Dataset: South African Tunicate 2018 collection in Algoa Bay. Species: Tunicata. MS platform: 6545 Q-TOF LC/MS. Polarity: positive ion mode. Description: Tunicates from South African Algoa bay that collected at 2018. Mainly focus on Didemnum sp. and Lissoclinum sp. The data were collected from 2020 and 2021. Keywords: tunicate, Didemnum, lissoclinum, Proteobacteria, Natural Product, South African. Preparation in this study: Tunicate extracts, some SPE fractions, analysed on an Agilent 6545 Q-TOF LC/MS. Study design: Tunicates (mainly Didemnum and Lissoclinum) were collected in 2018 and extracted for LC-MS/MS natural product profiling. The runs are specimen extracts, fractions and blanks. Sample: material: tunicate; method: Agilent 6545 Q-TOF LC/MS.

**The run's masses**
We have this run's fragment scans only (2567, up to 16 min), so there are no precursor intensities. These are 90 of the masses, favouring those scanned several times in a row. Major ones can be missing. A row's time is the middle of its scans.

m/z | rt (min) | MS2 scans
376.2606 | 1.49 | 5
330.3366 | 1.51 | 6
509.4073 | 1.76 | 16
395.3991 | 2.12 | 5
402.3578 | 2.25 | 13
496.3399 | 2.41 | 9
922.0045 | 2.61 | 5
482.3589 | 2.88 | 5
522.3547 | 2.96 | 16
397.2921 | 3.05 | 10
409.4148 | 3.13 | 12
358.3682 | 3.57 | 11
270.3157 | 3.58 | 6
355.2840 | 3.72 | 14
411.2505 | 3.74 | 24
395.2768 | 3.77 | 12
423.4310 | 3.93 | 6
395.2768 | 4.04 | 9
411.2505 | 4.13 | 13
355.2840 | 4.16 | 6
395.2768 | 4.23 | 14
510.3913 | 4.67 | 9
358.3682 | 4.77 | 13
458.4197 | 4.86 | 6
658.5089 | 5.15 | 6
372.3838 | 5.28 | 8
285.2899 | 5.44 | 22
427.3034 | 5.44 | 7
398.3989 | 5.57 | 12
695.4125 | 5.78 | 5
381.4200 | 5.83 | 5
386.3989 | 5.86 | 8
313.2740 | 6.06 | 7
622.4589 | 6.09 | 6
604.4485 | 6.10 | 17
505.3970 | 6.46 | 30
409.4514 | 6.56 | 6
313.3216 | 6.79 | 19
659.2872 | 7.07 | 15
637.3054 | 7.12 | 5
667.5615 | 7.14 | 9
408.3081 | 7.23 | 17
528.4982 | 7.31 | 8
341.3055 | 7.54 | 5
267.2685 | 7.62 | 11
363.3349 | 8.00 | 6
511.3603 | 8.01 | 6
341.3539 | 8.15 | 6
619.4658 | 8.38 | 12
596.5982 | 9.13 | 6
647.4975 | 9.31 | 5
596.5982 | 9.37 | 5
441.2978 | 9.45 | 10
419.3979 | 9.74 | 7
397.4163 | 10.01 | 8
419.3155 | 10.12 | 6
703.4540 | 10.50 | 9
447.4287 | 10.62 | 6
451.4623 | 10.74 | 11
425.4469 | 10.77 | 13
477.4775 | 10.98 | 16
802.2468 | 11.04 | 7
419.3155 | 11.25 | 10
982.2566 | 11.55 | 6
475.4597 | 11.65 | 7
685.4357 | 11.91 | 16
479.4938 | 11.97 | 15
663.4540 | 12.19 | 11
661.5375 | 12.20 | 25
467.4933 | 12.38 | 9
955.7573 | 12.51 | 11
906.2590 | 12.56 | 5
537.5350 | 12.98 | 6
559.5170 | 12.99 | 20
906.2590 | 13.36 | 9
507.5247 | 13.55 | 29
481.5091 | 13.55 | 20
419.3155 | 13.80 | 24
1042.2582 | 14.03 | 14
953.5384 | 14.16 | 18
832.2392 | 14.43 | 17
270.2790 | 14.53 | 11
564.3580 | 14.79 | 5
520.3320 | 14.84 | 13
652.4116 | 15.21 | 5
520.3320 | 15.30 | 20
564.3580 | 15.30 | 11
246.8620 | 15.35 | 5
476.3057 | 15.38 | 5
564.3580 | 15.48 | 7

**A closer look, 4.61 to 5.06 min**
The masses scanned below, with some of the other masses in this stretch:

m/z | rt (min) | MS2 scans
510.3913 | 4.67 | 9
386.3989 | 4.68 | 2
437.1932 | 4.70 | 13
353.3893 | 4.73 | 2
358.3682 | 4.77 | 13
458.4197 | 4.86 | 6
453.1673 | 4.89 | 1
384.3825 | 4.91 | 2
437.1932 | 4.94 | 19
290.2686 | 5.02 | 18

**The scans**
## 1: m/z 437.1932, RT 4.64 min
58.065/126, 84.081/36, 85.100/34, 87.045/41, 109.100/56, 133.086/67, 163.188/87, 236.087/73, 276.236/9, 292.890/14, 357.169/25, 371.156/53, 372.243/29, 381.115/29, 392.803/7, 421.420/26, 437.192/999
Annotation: Fragments with one fitting formula: 133.086 C6H13O3+, 87.045 C4H7O2+, 84.081 C5H10N+, 58.065 C3H8N+. Commonly read as 133.086 (polyethylene glycol unit), 84.081 (lysine or pipecolate immonium), though other structures fit.

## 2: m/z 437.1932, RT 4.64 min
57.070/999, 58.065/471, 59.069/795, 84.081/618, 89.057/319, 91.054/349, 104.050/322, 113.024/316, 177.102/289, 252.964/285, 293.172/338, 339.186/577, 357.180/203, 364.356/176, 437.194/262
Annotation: Fragments with one fitting formula: 113.024 C5H5O3+, 91.054 C7H7+, 84.081 C5H10N+, 58.065 C3H8N+, 57.070 C4H9+. Commonly read as 91.054 (benzyl or tropylium), 84.081 (lysine or pipecolate immonium), though other structures fit.

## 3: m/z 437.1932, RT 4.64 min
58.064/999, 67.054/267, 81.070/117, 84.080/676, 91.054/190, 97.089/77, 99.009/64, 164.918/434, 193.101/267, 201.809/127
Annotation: Fragments with one fitting formula: 91.054 C7H7+, 84.080 C5H10N+, 81.070 C6H9+, 67.054 C5H7+, 58.064 C3H8N+. Commonly read as 91.054 (benzyl or tropylium), 84.080 (lysine or pipecolate immonium), though other structures fit.

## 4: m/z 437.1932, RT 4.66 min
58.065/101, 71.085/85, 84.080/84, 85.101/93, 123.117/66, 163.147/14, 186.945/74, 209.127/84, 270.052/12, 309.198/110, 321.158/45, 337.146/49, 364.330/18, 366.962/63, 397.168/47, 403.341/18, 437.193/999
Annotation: Fragments with one fitting formula: 123.117 C9H15+, 85.101 C6H13+, 84.080 C5H10N+, 71.085 C5H11+, 58.065 C3H8N+. Commonly read as 84.080 (lysine or pipecolate immonium), though other structures fit.

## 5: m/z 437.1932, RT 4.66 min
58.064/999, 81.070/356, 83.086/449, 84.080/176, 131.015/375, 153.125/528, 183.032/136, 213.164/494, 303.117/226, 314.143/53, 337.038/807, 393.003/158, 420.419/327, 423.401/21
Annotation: Fragments with one fitting formula: 84.080 C5H10N+, 83.086 C6H11+, 81.070 C6H9+. Commonly read as 84.080 (lysine or pipecolate immonium), though other structures fit.

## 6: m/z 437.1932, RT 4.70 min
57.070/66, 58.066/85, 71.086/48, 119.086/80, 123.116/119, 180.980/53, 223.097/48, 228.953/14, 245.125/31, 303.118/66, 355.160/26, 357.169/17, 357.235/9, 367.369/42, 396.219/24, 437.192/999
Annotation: Tentative composition C24H30NaO6+. This scan alone may not settle the call.
Peak assignments:
m/z 437.192 C24H30NaO6+ (precursor)
m/z 357.169 C21H25O5+ loss of C3H5NaO
m/z 223.097 C12H15O4+
m/z 123.116 C9H15+
m/z 119.086 C9H11+
m/z 71.086 C5H11+
m/z 57.070 C4H9+

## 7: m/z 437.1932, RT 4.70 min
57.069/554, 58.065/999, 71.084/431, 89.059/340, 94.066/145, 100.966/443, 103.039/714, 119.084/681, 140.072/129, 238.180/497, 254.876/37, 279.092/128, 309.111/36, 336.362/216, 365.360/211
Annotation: Tentative composition C24H30NaO6+. This scan alone may not settle the call.

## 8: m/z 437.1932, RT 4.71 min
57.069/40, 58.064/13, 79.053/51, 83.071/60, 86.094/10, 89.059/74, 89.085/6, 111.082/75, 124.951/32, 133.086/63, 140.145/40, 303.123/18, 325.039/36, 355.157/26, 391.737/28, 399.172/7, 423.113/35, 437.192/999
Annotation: Tentative composition C24H30NaO6+. This scan alone may not settle the call.

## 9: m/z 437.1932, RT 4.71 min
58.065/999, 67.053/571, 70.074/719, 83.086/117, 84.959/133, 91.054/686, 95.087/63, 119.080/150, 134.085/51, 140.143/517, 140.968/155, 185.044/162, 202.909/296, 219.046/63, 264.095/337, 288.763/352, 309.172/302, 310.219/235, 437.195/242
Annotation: Tentative composition C24H30NaO6+. This scan alone may not settle the call. Some main peaks are unassigned, so the spectrum may be mixed.

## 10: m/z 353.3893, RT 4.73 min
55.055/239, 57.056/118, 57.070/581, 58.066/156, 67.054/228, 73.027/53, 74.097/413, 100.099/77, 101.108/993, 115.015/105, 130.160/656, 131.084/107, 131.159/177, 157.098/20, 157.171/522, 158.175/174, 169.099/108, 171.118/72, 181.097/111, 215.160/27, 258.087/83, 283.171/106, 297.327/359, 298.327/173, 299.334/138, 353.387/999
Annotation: Tentative composition C23H49N2+. Another ion of the same compound would help confirm this.
Peak assignments:
m/z 353.387 C23H49N2+ (precursor)
m/z 297.327 C19H41N2+ loss of C4H8
m/z 130.160 C8H20N+
m/z 101.108 C5H13N2+
m/z 74.097 C4H12N+
m/z 67.054 C5H7+
m/z 58.066 C3H8N+
m/z 57.070 C4H9+
m/z 55.055 C4H7+

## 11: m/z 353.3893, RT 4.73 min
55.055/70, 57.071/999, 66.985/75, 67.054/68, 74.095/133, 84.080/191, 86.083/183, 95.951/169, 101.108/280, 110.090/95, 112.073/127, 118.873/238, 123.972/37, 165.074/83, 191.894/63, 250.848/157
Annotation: Tentative composition C23H49N2+. Another ion of the same compound would help confirm this.
Peak assignments:
m/z 101.108 C5H13N2+
m/z 84.080 C5H10N+
m/z 67.054 C5H7+
m/z 57.071 C4H9+
m/z 55.055 C4H7+

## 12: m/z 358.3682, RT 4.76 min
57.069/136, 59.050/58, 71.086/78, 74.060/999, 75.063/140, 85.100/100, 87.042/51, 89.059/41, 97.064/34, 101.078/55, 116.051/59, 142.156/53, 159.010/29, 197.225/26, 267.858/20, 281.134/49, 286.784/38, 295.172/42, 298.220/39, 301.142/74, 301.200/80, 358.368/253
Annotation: Tentative composition C22H48NO2+. This scan alone may not settle the call.
Peak assignments:
m/z 358.368 C22H48NO2+ (precursor)
m/z 85.100 C6H13+
m/z 74.060 C3H8NO+
m/z 59.050 C3H7O+

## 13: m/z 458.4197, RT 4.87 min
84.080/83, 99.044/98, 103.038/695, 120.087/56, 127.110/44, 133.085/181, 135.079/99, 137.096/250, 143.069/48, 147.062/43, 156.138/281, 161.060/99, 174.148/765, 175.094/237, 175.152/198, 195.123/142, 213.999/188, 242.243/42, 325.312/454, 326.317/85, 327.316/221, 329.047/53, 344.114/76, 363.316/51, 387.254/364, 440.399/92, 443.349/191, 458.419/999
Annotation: Tentative composition C27H56NO4+.

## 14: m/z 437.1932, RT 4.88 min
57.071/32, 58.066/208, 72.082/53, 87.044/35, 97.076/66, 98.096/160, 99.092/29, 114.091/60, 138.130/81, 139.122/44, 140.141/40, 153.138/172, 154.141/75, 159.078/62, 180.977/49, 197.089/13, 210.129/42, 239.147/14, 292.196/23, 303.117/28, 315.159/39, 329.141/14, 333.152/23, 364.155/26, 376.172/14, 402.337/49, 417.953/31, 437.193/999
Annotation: Tentative composition C24H30NaO6+. This scan alone may not settle the call.

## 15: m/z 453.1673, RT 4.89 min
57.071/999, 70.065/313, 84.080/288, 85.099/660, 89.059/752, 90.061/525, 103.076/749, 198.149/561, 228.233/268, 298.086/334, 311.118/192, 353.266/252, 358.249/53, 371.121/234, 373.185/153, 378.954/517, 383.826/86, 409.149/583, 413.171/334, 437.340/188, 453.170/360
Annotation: Fragments with one fitting formula: 103.076 C5H11O2+, 89.059 C4H9O2+, 70.065 C4H8N+. Commonly read as 89.059 (polyethylene glycol unit), 70.065 (proline immonium), though other structures fit.

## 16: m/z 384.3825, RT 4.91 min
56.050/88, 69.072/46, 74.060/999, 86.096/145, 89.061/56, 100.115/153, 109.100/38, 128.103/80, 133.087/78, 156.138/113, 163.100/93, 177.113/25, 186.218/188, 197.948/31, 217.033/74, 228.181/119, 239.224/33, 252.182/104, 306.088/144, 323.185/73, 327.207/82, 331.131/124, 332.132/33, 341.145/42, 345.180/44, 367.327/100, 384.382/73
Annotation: Tentative composition C24H50NO2+.
Peak assignments:
m/z 384.382 C24H50NO2+ (precursor)
m/z 156.138 C9H18NO+
m/z 86.096 C5H12N+
m/z 74.060 C3H8NO+
m/z 56.050 C3H6N+

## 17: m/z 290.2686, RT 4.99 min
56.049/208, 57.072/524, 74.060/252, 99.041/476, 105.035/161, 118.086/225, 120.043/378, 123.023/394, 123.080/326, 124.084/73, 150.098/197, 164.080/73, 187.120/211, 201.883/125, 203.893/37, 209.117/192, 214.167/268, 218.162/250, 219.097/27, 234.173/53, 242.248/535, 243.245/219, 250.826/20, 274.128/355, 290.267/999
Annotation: Tentative composition C16H36NO3+.

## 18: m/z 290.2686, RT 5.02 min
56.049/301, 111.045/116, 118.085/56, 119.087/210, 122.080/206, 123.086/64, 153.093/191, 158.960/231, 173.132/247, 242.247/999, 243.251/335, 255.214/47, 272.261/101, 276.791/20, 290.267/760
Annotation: The ion is C16H36NO3+.
Peak assignments:
m/z 290.267 C16H36NO3+ (precursor)
m/z 242.247 C15H32NO+ loss of CH4O2
m/z 122.080 C4H12NO3+
m/z 118.085 C5H12NO2+
m/z 56.049 C3H6N+

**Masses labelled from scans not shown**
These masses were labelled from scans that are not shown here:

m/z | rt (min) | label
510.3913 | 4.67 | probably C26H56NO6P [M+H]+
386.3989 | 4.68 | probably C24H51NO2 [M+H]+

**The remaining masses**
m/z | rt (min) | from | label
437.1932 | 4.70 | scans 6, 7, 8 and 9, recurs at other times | tentatively C24H30NaO6+ (perhaps background, or a peak's tail)
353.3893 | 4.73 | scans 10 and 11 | tentatively C23H49N2+
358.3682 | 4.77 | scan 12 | tentatively C22H48NO2+
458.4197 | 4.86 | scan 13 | tentatively C27H56NO4+
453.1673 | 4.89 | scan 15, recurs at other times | unassigned (perhaps background, or a peak's tail)
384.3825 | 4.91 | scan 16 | tentatively C24H50NO2+
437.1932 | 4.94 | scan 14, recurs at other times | tentatively C24H30NaO6+ (perhaps background, or a peak's tail)
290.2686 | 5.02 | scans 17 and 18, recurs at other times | tentatively C16H36NO3+ (perhaps background, or a peak's tail)